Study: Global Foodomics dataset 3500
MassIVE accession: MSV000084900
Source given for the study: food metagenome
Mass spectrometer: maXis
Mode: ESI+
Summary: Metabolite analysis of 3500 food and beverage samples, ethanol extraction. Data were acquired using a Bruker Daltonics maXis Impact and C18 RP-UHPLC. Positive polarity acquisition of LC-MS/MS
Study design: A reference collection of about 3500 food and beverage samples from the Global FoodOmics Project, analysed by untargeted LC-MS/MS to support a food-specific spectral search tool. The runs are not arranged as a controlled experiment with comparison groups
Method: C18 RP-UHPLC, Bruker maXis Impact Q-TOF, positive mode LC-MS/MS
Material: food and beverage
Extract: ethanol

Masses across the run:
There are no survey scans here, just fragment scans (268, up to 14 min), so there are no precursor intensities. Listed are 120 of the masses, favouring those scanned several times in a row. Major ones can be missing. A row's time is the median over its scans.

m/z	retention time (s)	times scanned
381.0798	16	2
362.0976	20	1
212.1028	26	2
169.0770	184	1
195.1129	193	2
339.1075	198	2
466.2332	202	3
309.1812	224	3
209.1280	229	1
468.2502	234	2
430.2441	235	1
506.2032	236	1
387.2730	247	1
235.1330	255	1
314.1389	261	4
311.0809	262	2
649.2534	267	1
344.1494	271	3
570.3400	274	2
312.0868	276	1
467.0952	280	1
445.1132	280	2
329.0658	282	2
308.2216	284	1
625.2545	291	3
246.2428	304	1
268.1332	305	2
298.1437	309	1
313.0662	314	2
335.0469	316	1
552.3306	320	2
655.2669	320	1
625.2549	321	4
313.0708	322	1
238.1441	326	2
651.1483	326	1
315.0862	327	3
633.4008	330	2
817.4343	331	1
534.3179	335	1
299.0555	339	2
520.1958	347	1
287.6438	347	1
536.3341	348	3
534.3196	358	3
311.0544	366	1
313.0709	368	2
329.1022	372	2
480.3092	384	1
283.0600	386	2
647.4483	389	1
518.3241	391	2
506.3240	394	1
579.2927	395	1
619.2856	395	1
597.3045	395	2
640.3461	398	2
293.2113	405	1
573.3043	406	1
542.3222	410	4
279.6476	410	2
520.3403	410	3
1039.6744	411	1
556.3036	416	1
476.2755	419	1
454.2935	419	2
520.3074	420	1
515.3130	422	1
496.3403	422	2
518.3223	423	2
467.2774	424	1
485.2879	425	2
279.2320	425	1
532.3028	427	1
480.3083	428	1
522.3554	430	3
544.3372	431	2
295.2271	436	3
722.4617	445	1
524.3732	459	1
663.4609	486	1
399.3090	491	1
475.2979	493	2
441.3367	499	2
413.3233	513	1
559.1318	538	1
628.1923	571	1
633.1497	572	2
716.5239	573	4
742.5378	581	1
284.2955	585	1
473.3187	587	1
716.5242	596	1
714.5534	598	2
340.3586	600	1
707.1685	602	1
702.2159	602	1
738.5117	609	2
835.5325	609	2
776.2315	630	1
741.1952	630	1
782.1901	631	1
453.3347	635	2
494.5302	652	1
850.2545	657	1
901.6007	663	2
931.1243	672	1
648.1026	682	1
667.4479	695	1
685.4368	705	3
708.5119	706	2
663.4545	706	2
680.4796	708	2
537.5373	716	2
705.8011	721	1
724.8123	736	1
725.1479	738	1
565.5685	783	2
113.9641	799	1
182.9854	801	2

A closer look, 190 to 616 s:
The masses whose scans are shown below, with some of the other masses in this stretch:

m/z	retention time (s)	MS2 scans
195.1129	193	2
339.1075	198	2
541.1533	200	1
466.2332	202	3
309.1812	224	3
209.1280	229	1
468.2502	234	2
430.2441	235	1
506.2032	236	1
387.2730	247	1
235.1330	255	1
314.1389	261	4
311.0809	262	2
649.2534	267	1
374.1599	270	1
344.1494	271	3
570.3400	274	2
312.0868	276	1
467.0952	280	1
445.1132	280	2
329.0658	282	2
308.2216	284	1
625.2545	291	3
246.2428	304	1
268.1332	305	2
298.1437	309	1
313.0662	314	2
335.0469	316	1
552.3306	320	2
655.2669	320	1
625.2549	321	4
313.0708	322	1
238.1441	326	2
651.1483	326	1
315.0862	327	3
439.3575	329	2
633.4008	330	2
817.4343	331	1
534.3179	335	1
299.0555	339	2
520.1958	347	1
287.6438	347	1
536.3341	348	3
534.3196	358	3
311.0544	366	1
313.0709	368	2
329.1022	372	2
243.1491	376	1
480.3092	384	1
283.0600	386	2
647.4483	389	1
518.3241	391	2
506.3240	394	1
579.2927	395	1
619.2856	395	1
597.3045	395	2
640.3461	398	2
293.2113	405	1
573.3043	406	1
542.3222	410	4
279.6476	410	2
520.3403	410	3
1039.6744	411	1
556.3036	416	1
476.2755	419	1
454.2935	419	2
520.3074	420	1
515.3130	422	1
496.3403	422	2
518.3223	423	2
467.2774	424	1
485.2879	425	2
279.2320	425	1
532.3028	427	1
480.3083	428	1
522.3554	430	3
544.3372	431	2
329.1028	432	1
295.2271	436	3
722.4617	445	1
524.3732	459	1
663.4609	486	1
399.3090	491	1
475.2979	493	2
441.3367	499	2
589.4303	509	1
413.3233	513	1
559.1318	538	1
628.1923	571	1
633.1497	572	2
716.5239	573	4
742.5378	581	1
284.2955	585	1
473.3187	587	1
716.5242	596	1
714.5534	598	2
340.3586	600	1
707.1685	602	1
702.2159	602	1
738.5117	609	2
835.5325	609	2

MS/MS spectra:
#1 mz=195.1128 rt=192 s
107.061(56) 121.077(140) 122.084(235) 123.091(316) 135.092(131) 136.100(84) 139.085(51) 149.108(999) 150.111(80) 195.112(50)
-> Ion C10H15N2O2+, likely [M+H]+ of C10H14N2O2; structure open. Confidence 0.96. Class: Diazines.
Candidates for C10H14N2O2 [M+H]+, with the chance of each:
- 10% 4-(5,6-dimethylpyrazin-2-yl)butanoic acid, Cc1ncc(CCCC(=O)O)nc1C
- 7% Cc1cnc(C)c(CCCC(=O)O)n1 (in silico)
- 4% Cc1cnc(CCCC(=O)O)c(C)n1 (in silico)
- 79% other
Peak assignments:
- 107.061: C6H7N2+ (C4H8O2 lost)
- 121.077: C7H9N2+ (C3H6O2 lost)
- 122.084: C7H10N2+•
- 123.091: C7H11N2+ (C3H4O2 lost)
- 135.092: C8H11N2+ (C2H4O2 lost)
- 149.108: C9H13N2+ (CH2O2 lost)
- 195.112: C10H15N2O2+ (precursor)

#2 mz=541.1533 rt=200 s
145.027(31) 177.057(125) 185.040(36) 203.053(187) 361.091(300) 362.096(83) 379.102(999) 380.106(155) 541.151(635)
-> [M+Na]+ of Sibiricose A5 (C22H30O14); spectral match. COc1cc(C=CC(=O)OC2C(O)C(CO)OC2(CO)OC2OC(CO)C(O)C(O)C2O)ccc1O Regioisomers cannot be ruled out by MS2. (Cinnamic acids and derivatives).
Peak assignments:
- 203.053: C6H12NaO6+
- 361.091: C16H18NaO8+ (C6H12O6 lost)
- 379.102: C16H20NaO9+ (C6H10O5 lost)
- 541.151: C22H30NaO14+ (precursor)

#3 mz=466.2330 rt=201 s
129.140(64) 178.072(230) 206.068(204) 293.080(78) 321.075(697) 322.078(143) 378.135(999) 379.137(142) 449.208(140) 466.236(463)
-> Ion C26H32N3O5+, likely [M+H]+ of C26H31N3O5; structure open. Confidence 0.94.
Candidates for C26H31N3O5 [M+H]+, with the chance of each:
- 18% COc1cc2ccc1Oc1cc(ccc1O)C=CC(=O)NCCCCNCCCNC(=O)C=C2
- 16% COc1cc2ccc1C=CC(=O)NCCCCNCCCNC(=O)C=Cc1ccc(O)c(c1)O2
- 66% other
Peak assignments:
- 129.140: C7H17N2+
- 178.072: C6H12NO5+
- 321.075: C17H11N3O4+•
- 378.135: C22H20NO5+ (C4H12N2 lost)
- 449.208: C26H29N2O5+ (NH3 lost)
- 466.236: C26H32N3O5+ (precursor)

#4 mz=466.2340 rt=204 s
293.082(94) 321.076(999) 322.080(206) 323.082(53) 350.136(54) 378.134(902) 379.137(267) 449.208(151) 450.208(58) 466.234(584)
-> Ion C26H32N3O5+, likely [M+H]+ of C26H31N3O5; structure open.

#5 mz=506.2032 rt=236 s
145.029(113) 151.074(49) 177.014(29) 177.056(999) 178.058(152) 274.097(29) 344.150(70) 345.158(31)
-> The ion is C25H32NO10+. Confidence 0.99. Class: Organooxygen compounds.
Peak assignments:
- 145.029: C9H5O2+
- 177.056: C10H9O3+
- 344.150: C19H22NO5+ (C6H10O5 lost)

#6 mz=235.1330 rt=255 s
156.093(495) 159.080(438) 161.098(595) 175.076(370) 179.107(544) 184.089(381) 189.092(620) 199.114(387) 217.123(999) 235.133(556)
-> The ion is C14H19O3+. Confidence 1.00.
Candidates for C14H18O3 [M+H]+, with the chance of each:
- 15% Cc1c(O)c2c(c(C)c1CCO)C(=O)C(C)C2
- 14% Cc1cc2c(c(C)c1CCO)C(=O)C(C)(O)C2
- 12% pterosin P, Cc1c(CCO)c(CO)cc2c1C(=O)C(C)C2
- 4% Pterosin G, Cc1cc2c(c(C)c1CCO)C(=O)C(CO)C2
- 55% other
Peak assignments:
- 156.093: C12H12+•
- 161.098: C11H13O+ (C3H6O2 lost)
- 175.076: C11H11O2+ (C3H8O lost)
- 179.107: C11H15O2+ (C3H4O lost)
- 184.089: C13H12O+•
- 189.092: C12H13O2+ (C2H6O lost)
- 217.123: C14H17O2+ (H2O lost)
- 235.133: C14H19O3+ (precursor)

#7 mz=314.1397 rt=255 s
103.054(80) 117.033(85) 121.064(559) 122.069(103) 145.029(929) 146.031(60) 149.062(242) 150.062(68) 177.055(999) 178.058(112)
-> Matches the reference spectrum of feruloyltyramine. Formula C18H19NO4, ion [M+H]+, structure COc1cc(C=CC(O)=NCCc2ccc(O)cc2)ccc1O.
Peak assignments:
- 103.054: C8H7+
- 117.033: C8H5O+ (C10H15NO3 lost)
- 121.064: C8H9O+ (piece *CCc1ccc(O)cc1)
- 145.029: C9H5O2+ (C9H15NO2 lost)
- 177.055: C10H9O3+ (C8H11NO lost)

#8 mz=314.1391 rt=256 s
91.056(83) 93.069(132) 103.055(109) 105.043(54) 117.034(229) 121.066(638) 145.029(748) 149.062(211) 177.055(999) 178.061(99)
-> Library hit: feruloyltyramine; C18H19NO4; [M+H]+; COc1cc(C=CC(O)=NCCc2ccc(O)cc2)ccc1O. Compound class: Phenols.
Peak assignments:
- 93.069: C7H9+
- 103.055: C8H7+
- 117.034: C8H5O+ (C10H15NO3 lost)
- 121.066: C8H9O+ (piece *CCc1ccc(O)cc1)
- 145.029: C9H5O2+ (C9H15NO2 lost)
- 177.055: C10H9O3+ (C8H11NO lost)

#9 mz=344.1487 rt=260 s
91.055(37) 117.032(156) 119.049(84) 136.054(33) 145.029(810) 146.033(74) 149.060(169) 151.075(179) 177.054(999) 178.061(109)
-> Neutral formula C19H21NO5 ([M+H]+); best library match n-feruloyl-3-methoxytyramine, SMILES COc1cc(C=CC(O)=NCCc2ccc(O)c(OC)c2)ccc1O.
Peak assignments:
- 119.049: C8H7O+
- 145.029: C9H5O2+ (C10H17NO3 lost)
- 149.060: C9H9O2+ (C10H13NO3 lost)
- 151.075: C9H11O2+ (C10H11NO3 lost)
- 177.054: C10H9O3+ (C9H13NO2 lost)

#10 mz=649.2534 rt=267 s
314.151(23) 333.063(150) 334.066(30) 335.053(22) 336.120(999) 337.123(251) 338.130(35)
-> The ion is C36H38N2NaO8+. Confidence 0.98.
Peak assignments:
- 333.063: C16H13O8+

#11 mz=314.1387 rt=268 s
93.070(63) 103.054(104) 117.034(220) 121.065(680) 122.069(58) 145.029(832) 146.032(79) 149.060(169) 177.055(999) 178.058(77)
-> feruloyltyramine, C18H19NO4, [M+H]+, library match (level 2). SMILES COc1cc(C=CC(O)=NCCc2ccc(O)cc2)ccc1O. Belongs to Benzenoids / Phenols.
Peak assignments:
- 93.070: C7H9+
- 103.054: C8H7+
- 117.034: C8H5O+ (C10H15NO3 lost)
- 121.065: C8H9O+ (piece *CCc1ccc(O)cc1)
- 145.029: C9H5O2+ (C9H15NO2 lost)
- 149.060: C9H9O2+ (piece *C=Cc1ccc(O)c(OC)c1)
- 177.055: C10H9O3+ (C8H11NO lost)

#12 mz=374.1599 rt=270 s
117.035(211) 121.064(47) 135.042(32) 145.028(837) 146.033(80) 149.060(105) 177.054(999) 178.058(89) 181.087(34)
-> The ion is C20H24NO6+. Confidence 0.97. Class: Cinnamic acids and derivatives. This scan alone may not settle the call.
Peak assignments:
- 121.064: C8H9O+
- 145.028: C9H5O2+
- 149.060: C9H9O2+
- 177.054: C10H9O3+ (C10H15NO3 lost)

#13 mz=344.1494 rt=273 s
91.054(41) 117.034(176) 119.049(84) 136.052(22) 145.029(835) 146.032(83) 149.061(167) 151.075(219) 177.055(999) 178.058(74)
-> C19H21NO5, seen as [M+H]+. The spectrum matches n-feruloyl-3-methoxytyramine, COc1cc(C=CC(O)=NCCc2ccc(O)c(OC)c2)ccc1O (MSI level 2).
Peak assignments:
- 117.034: C8H5O+
- 119.049: C8H7O+
- 145.029: C9H5O2+ (C10H17NO3 lost)
- 149.061: C9H9O2+ (C10H13NO3 lost)
- 177.055: C10H9O3+ (C9H13NO2 lost)

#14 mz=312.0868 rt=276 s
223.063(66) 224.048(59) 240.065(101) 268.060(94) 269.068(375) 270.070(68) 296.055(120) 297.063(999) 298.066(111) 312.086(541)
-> Ion formula probably C17H14NO5+.

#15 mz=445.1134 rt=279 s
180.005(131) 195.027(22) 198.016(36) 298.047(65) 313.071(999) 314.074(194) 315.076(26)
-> Ion C22H21O10+, likely [M+H]+ of C22H20O10; structure open.

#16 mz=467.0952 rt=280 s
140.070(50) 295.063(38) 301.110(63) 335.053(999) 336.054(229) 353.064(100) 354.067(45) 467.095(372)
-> Appears at about the same time as scan 15, and the two masses fit one molecule, C22H20O10, as [M+H]+ there and [M+Na]+ here. So this ion is probably C22H20NaO10+.
Peak assignments:
- 335.053: C17H12NaO6+ (C5H8O4 lost)
- 353.064: C17H14NaO7+ (C5H6O3 lost)
- 467.095: C22H20NaO10+ (precursor)

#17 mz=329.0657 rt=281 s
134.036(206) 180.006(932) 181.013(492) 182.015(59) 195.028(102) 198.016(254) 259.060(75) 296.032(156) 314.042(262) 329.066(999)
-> Ion C17H13O7+, likely [M+H]+ of C17H12O7; structure open. Confidence 1.00.
Candidates for C17H12O7 [M+H]+, with the chance of each:
- 15% COc1c2c(cc3occ(-c4ccc(O)cc4O)c(=O)c13)OCO2 (in silico)
- 4% 5,3'-Dihydroxy-2'-methoxy-6,7-methylenedioxyisoflavone, COc1c(O)cccc1-c1coc2cc3c(c(O)c2c1=O)OCO3
- 81% other
Peak assignments:
- 134.036: C8H6O2+•
- 329.066: C17H13O7+ (precursor)

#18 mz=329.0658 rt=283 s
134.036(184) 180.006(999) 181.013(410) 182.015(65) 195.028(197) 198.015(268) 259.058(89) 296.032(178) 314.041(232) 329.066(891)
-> Ion C17H13O7+, likely [M+H]+ of C17H12O7; structure open. Confidence 1.00. Class: Isoflavonoids.
Candidates for C17H12O7 [M+H]+, with the chance of each:
- 15% COc1c2c(cc3occ(-c4ccc(O)cc4O)c(=O)c13)OCO2 (in silico)
- 4% 5,3'-Dihydroxy-2'-methoxy-6,7-methylenedioxyisoflavone, COc1c(O)cccc1-c1coc2cc3c(c(O)c2c1=O)OCO3
- 81% other
Peak assignments:
- 134.036: C8H6O2+•
- 329.066: C17H13O7+ (precursor)

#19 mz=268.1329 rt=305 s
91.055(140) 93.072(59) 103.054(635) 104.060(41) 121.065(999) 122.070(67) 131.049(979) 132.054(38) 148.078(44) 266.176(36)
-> The ion is C17H18NO2+. Confidence 1.00.
Peak assignments:
- 91.055: C7H7+ (C10H11NO2 lost)
- 103.054: C8H7+ (C9H11NO2 lost)
- 121.065: C8H9O+ (C9H9NO lost)
- 131.049: C9H7O+ (C8H11NO lost)

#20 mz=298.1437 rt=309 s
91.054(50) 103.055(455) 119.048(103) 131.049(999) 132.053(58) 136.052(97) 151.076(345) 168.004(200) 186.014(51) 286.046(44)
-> The ion is C18H20NO3+. Confidence 1.00.
Peak assignments:
- 91.054: C7H7+
- 103.055: C8H7+ (C10H13NO3 lost)
- 131.049: C9H7O+ (C9H13NO2 lost)
- 151.076: C9H11O2+ (C9H9NO lost)

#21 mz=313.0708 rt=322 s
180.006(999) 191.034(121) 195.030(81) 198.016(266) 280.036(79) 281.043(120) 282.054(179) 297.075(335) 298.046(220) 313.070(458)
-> Ion C17H13O6+, likely [M+H]+ of C17H12O6; structure open. Confidence 0.90.
Candidates for C17H12O6 [M+H]+, with the chance of each:
- 33% Betavulgarin, COc1c2c(cc3occ(-c4ccccc4O)c(=O)c13)OCO2
- 17% Irisone A, COc1ccccc1-c1coc2cc3c(c(O)c2c1=O)OCO3
- 50% other
Peak assignments:
- 191.034: C10H7O4+ (C7H6O2 lost)
- 195.030: C9H7O5+ (C8H6O lost)
- 198.016: C8H6O6+•
- 282.054: C16H10O5+•
- 313.070: C17H13O6+ (precursor)

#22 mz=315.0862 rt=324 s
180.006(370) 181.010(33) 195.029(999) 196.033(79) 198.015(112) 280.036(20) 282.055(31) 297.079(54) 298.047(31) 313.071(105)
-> Ion C17H15O6+, likely [M+H]+ of C17H14O6; structure open. Confidence 0.94.
Peak assignments:
- 195.029: C9H7O5+ (C8H8O lost)

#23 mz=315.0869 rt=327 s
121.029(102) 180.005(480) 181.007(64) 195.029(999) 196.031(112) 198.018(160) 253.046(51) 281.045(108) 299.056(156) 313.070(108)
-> Ion C17H15O6+, likely [M+H]+ of C17H14O6; structure open. Confidence 0.91.
Peak assignments:
- 121.029: C7H5O2+ (C10H10O4 lost)
- 195.029: C9H7O5+ (C8H8O lost)
- 281.045: C16H9O5+
- 299.056: C16H11O6+ (CH4 lost)

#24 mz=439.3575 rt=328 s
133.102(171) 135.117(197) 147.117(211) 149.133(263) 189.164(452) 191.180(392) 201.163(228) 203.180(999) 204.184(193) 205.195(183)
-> The ion is C30H47O2+. Confidence 1.00. Class: Prenol lipids.
Peak assignments:
- 133.102: C10H13+
- 135.117: C10H15+
- 147.117: C11H15+
- 149.133: C11H17+
- 189.164: C14H21+
- 191.180: C14H23+
- 203.180: C15H23+
- 205.195: C15H25+

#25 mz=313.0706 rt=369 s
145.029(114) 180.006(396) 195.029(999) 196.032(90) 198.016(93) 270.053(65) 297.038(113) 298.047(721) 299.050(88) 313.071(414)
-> Ion formula probably C17H13O6+. Confidence 0.70.
Candidates for C17H12O6 [M+H]+, with the chance of each:
- 13% COc1c2c(cc3oc(-c4ccccc4O)cc(=O)c13)OCO2 (in silico)
- 87% other
Peak assignments:
- 145.029: C9H5O2+ (C8H8O4 lost)
- 195.029: C9H7O5+ (C8H6O lost)
- 298.047: C16H10O6+•
- 313.071: C17H13O6+ (precursor)

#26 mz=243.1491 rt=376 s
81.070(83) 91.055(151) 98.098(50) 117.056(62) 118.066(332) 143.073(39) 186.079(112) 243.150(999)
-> Ion C15H19N2O+, likely [M+H]+ of C15H18N2O; structure open. Confidence 0.96.
Candidates for C15H18N2O [M+H]+, with the chance of each:
- 10% CC(C)CCC1=NC(=Cc2ccccc2)C(=O)N1 (in silico)
- 90% other
Peak assignments:
- 81.070: C6H9+ (C9H10N2O lost)
- 91.055: C7H7+ (C8H12N2O lost)
- 118.066: C8H8N+ (C7H11NO lost)
- 143.073: C10H9N+•
- 186.079: C11H10N2O+•
- 243.150: C15H19N2O+ (precursor)

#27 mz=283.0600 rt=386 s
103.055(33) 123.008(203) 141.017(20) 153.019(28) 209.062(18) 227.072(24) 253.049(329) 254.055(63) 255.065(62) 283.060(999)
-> The ion is C16H11O5+.

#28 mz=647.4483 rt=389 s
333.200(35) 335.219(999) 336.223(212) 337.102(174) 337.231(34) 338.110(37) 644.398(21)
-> The ion is C36H64NaO8+.

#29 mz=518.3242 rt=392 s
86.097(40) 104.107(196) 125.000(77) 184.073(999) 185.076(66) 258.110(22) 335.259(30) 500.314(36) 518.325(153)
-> lysophosphatidylcholine; LPC 18:3; C26H48NO7P; [M+H]+. The chain is known only by its carbons and double bonds.
Peak assignments:
- 104.107: C5H14NO+
- 125.000: C2H6O4P+
- 184.073: C5H15NO4P+
- 518.325: C26H49NO7P+ (precursor)

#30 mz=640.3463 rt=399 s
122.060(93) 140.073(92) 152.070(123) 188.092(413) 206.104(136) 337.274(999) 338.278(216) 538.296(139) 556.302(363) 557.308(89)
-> Ion C29H55NO12P+, likely [M+H]+ of C29H54NO12P; structure open. Confidence 0.98. Class: Glycerophospholipids.
Candidates for C29H54NO12P [M+H]+, with the chance of each:
- 44% CCCCCC=CCC=CCCCCCCCC(=O)OCC(O)COP(=O)(O)OCCNCC1(O)OCC(O)C(O)C1O
- 27% CCCCCC=CCC=CCCCCCCCC(=O)OC(CO)COP(=O)(O)OCCNCC1(O)OCC(O)C(O)C1O
- 6% Hexosyl LPE 18:2, CCCCCC=CCC=CCCCCCCCC(=O)OC(CO)COP(=O)(O)OCCNC1OC(CO)C(O)C(O)C1O
- 23% other
Peak assignments:
- 122.060: C7H8NO+
- 188.092: C8H14NO4+
- 206.104: C8H16NO5+
- 337.274: C21H37O3+
- 538.296: C28H45NO7P+

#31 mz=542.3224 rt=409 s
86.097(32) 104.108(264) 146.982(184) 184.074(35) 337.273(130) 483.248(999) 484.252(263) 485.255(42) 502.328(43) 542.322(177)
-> Ion C26H50NNaO7P+, likely [M+Na]+ of C26H50NO7P; structure open. Confidence 0.99. Class: Glycerophospholipids.
Peak assignments:
- 104.108: C5H14NO+
- 146.982: C2H5NaO4P+
- 337.273: C19H38NaO3+
- 483.248: C23H41NaO7P+ (C3H9N lost)

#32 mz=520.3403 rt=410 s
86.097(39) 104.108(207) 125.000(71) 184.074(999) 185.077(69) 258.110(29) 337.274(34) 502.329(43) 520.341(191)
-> Elutes with scan 31, and the two masses fit one molecule, C26H50NO7P, as [M+Na]+ there and [M+H]+ here. LPC 18:2, C26H50NO7P, [M+H]+; lysophosphatidylcholine by its class-specific fragments. The chain is known only by its carbons and double bonds.
Peak assignments:
- 104.108: C5H14NO+
- 125.000: C2H6O4P+
- 184.074: C5H15NO4P+
- 502.329: C26H49NO6P+ (H2O lost)
- 520.341: C26H51NO7P+ (precursor)

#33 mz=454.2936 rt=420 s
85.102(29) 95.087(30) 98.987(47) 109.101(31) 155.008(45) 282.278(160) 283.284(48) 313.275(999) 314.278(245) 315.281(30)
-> lysophosphatidylethanolamine; LPE 16:0; C21H44NO7P; [M+H]+.
Peak assignments:
- 313.275: C19H37O3+ (C2H8NO4P lost)

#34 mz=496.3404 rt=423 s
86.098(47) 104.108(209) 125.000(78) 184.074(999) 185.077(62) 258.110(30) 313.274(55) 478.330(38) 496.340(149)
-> [M+H]+ of LPC 16:0, C24H50NO7P (rule-based lipid annotation).
Peak assignments:
- 86.098: C5H12N+
- 104.108: C5H14NO+
- 125.000: C2H6O4P+
- 184.074: C5H15NO4P+
- 313.274: C19H37O3+ (C5H14NO4P lost)
- 496.340: C24H51NO7P+ (precursor)

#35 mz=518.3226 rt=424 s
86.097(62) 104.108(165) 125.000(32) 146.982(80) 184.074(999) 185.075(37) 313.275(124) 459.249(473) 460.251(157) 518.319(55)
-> Appears at about the same time as scan 34, and the two masses fit one molecule, C24H50NO7P, as [M+H]+ there and [M+Na]+ here. The ion is then C24H50NNaO7P+.
Peak assignments:
- 86.097: C5H12N+
- 104.108: C5H14NO+
- 146.982: C2H5NaO4P+
- 313.275: C19H37O3+
- 459.249: C21H41NaO7P+ (C3H9N lost)
- 518.319: C24H50NNaO7P+ (precursor)

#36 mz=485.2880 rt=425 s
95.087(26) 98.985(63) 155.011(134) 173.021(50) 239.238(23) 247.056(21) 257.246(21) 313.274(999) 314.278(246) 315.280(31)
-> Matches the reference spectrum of LPG 16:0: C22H45O9P, ion [M+H]+. Compound class: lysophosphatidylglycerol.
Peak assignments:
- 155.011: C3H8O5P+
- 173.021: C3H10O6P+
- 239.238: C16H31O+
- 313.274: C19H37O3+ (C3H9O6P lost)

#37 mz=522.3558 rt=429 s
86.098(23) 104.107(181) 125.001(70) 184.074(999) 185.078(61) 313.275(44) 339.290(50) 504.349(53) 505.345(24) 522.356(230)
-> Fragments are those of a lysophosphatidylcholine. Mass fits LPC 18:1, C26H52NO7P, as [M+H]+.
Peak assignments:
- 104.107: C5H14NO+
- 125.001: C2H6O4P+
- 184.074: C5H15NO4P+
- 313.275: C19H37O3+
- 339.290: C21H39O3+ (C5H14NO4P lost)
- 504.349: C26H51NO6P+ (H2O lost)
- 522.356: C26H53NO7P+ (precursor)

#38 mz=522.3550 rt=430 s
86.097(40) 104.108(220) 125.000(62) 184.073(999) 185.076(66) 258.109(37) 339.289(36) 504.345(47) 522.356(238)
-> Lipid: LPC 18:1 (C26H52NO7P, [M+H]+).
Peak assignments:
- 86.097: C5H12N+
- 104.108: C5H14NO+
- 125.000: C2H6O4P+
- 184.073: C5H15NO4P+
- 522.356: C26H53NO7P+ (precursor)

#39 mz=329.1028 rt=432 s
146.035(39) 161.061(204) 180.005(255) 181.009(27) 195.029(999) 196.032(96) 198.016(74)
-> Tentatively Betagarin, COc1ccccc1C1CC(=O)c2c(cc3c(c2OC)OCO3)O1 or a related isomer (C18H16O6, [M+H]+). Confidence 0.52. Class: Flavonoids.
Candidates for C18H16O6 [M+H]+, with the chance of each:
- 43% Betagarin, COc1ccccc1C1CC(=O)c2c(cc3c(c2OC)OCO3)O1
- 57% other
Peak assignments:
- 161.061: C10H9O2+ (C8H8O4 lost)
- 195.029: C9H7O5+ (C9H10O lost)

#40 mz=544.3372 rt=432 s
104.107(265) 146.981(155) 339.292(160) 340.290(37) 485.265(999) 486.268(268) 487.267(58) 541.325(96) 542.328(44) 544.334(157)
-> Comes out with scan 37, and together they fit one molecule, C26H52NO7P, as [M+H]+ there and [M+Na]+ here. So this ion is probably C26H52NNaO7P+.
Peak assignments:
- 104.107: C5H14NO+
- 339.292: C21H39O3+
- 485.265: C23H43NaO7P+ (C3H9N lost)

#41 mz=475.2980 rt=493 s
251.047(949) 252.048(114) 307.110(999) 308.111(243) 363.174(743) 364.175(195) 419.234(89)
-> Ion C28H44O4P+, likely [M+H]+ of C28H43O4P; structure open. Confidence 0.90. Class: Organic phosphoric acids and derivatives.
Peak assignments:
- 307.110: C16H20O4P+ (C12H24 lost)
- 363.174: C20H28O4P+ (C8H16 lost)

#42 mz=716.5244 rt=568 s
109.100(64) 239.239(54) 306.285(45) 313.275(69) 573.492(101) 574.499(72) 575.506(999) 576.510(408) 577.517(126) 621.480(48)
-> Level 3: PE 34:2 | C39H74NO8P | [M+H]+.
Peak assignments:
- 313.275: C19H37O3+
- 573.492: C37H65O4+
- 574.499: C33H69NO4P+ (C6H6O4 lost)
- 575.506: C37H67O4+ (C2H8NO4P lost)

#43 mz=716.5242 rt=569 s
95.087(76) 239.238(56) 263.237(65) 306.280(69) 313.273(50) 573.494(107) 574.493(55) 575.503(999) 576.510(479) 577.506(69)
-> Lipid: PE 34:2 (C39H74NO8P, [M+H]+).
Peak assignments:
- 239.238: C16H31O+
- 306.280: C20H36NO+

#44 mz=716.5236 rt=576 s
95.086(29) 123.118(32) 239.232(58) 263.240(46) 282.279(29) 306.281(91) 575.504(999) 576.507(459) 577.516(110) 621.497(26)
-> PE 34:2, C39H74NO8P, [M+H]+; phosphatidylethanolamine by its class-specific fragments.
Peak assignments:
- 306.281: C20H36NO+
- 575.504: C37H67O4+ (C2H8NO4P lost)

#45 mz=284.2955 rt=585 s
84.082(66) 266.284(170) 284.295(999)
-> The ion is C18H38NO+. Confidence 1.00.
Peak assignments:
- 84.082: C5H10N+
- 266.284: C18H36N+ (H2O lost)
- 284.295: C18H38NO+ (precursor)

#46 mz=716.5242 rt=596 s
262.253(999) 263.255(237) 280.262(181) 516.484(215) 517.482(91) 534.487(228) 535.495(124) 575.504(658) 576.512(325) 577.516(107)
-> Lipid: PE 34:2 (C39H74NO8P, [M+H]+). Sum composition; the individual chains are not resolved.
Peak assignments:
- 575.504: C37H67O4+ (C2H8NO4P lost)
- 576.512: C33H71NO4P+ (C6H4O4 lost)

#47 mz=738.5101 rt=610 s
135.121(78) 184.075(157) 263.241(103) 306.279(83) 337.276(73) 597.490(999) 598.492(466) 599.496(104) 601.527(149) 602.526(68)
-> The ion is C41H73NO8P+. Confidence 1.00. Class: Glycerophospholipids.
Peak assignments:
- 184.075: C5H15NO4P+
- 337.276: C21H37O3+
- 597.490: C39H65O4+ (C2H8NO4P lost)

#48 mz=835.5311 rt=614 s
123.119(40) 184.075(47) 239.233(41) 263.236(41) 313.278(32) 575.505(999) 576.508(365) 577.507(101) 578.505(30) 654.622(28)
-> Ion C43H80O13P+, likely [M+H]+ of C43H79O13P; structure open. Confidence 0.96.
Peak assignments:
- 575.505: C37H67O4+

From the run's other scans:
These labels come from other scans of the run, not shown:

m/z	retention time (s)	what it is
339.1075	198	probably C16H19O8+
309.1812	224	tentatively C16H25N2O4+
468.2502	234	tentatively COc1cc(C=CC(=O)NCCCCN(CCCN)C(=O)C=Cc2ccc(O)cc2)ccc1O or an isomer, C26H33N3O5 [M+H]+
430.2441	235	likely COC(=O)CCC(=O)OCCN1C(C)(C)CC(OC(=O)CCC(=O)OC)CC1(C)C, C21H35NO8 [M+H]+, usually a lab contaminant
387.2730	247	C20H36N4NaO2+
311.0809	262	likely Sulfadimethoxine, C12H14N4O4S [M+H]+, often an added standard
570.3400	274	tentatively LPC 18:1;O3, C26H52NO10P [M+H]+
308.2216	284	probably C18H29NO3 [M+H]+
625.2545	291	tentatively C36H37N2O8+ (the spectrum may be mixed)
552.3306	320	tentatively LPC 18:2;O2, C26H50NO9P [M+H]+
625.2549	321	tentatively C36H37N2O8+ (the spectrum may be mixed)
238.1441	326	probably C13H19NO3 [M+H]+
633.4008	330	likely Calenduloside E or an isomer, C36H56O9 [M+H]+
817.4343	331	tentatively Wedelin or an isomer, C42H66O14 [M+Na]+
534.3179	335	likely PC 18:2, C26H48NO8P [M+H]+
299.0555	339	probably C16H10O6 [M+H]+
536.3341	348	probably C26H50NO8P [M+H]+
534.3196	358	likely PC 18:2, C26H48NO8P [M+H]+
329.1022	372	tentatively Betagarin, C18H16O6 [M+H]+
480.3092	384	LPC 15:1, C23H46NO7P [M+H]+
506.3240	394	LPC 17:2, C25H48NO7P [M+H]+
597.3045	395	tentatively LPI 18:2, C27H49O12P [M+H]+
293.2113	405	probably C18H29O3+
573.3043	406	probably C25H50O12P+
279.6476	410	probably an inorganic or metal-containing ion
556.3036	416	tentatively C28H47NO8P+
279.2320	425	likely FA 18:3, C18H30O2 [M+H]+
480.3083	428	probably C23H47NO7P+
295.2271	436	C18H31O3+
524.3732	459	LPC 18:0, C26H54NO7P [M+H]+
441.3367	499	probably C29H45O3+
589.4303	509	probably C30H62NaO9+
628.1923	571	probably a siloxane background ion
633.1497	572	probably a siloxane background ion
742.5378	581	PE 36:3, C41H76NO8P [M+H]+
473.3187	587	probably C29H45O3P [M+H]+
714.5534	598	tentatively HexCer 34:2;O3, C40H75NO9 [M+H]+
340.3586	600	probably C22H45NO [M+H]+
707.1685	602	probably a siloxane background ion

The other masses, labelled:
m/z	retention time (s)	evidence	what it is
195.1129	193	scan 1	probably C10H14N2O2 [M+H]+
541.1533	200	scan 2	putatively Sibiricose A5 or an isomer, C22H30O14 [M+Na]+
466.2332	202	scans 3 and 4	probably C26H31N3O5 [M+H]+
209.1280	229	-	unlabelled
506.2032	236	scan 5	C25H32NO10+
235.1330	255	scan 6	C14H19O3+
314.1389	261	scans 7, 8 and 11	putatively feruloyltyramine, C18H19NO4 [M+H]+
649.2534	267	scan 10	C36H38N2NaO8+
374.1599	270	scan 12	probably C20H24NO6+
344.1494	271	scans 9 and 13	putatively n-feruloyl-3-methoxytyramine, C19H21NO5 [M+H]+
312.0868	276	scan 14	tentatively C17H14NO5+
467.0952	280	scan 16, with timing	probably [M+Na]+ of the molecule that gives 445.1132 (C22H20O10)
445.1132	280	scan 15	probably C22H20O10 [M+H]+
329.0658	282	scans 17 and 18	probably C17H12O7 [M+H]+
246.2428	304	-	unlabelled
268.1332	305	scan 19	C17H18NO2+
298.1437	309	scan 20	C18H20NO3+
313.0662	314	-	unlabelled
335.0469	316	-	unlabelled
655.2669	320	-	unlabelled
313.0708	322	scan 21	probably C17H12O6 [M+H]+
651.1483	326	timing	probably [2M+Na]+ of the molecule that gives 315.0862 (C17H14O6)
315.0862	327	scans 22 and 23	probably C17H14O6 [M+H]+
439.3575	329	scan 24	C30H47O2+
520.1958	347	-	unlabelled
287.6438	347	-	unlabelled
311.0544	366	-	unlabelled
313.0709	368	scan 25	tentatively C17H13O6+
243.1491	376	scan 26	probably C15H18N2O [M+H]+
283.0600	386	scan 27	probably C16H11O5+
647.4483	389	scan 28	probably C36H64NaO8+
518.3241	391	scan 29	LPC 18:3, C26H48NO7P [M+H]+
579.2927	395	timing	probably [M+H-H2O]+ of the molecule that gives 597.3045 (tentatively LPI 18:2)
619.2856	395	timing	probably [M+Na]+ of the molecule that gives 597.3045 (tentatively LPI 18:2)
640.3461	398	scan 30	probably C29H54NO12P [M+H]+
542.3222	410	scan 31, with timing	probably [M+Na]+ of the molecule that gives 520.3403 (LPC 18:2)
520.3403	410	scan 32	LPC 18:2, C26H50NO7P [M+H]+
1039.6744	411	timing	probably [2M+H]+ of the molecule that gives 520.3403 (LPC 18:2)
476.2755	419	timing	probably [M+Na]+ of the molecule that gives 454.2935 (LPE 16:0)
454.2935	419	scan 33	LPE 16:0, C21H44NO7P [M+H]+
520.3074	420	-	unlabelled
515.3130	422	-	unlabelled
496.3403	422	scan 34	LPC 16:0, C24H50NO7P [M+H]+
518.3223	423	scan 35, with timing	probably [M+Na]+ of the molecule that gives 496.3403 (LPC 16:0)
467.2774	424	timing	probably [M+H-H2O]+ of the molecule that gives 485.2879 (putatively LPG 16:0)
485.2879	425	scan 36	putatively LPG 16:0, C22H45O9P [M+H]+
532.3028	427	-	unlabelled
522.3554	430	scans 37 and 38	LPC 18:1, C26H52NO7P [M+H]+
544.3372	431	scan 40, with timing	probably [M+Na]+ of the molecule that gives 522.3554 (LPC 18:1)
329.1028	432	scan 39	tentatively Betagarin or an isomer, C18H16O6 [M+H]+
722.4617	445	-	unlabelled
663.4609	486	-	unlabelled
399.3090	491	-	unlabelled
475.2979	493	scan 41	probably C28H43O4P [M+H]+
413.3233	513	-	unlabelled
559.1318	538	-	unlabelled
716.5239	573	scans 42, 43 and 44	PE 34:2, C39H74NO8P [M+H]+
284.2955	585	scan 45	C18H38NO+
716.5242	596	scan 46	PE 34:2, C39H74NO8P [M+H]+
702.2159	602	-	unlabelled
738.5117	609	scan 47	C41H73NO8P+
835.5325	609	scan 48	probably C43H79O13P [M+H]+

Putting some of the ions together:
- At 280 s, 2 masses probably come from one molecule, C22H20O10: 445.1132 [M+H]+ and 467.0952 [M+Na]+.
- At 327 s, 2 masses probably come from one molecule, C17H14O6: 315.0862 [M+H]+ and 651.1483 [2M+Na]+.
- At 395 s, 3 masses probably come from one molecule, tentatively LPI 18:2 (C27H49O12P): 597.3045 [M+H]+, 619.2856 [M+Na]+ and 579.2927 [M+H-H2O]+.
- At 410 s, 3 masses probably come from one molecule, LPC 18:2 (C26H50NO7P): 520.3403 [M+H]+, 542.3222 [M+Na]+ and 1039.6744 [2M+H]+.
- At 419 s, 2 masses probably come from one molecule, LPE 16:0 (C21H44NO7P): 454.2935 [M+H]+ and 476.2755 [M+Na]+.
- At 422 s, 2 masses probably come from one molecule, LPC 16:0 (C24H50NO7P): 496.3403 [M+H]+ and 518.3223 [M+Na]+.
- At 425 s, 2 masses probably come from one molecule, putatively LPG 16:0 (C22H45O9P): 485.2879 [M+H]+ and 467.2774 [M+H-H2O]+.
- At 430 s, 2 masses probably come from one molecule, LPC 18:1 (C26H52NO7P): 522.3554 [M+H]+ and 544.3372 [M+Na]+.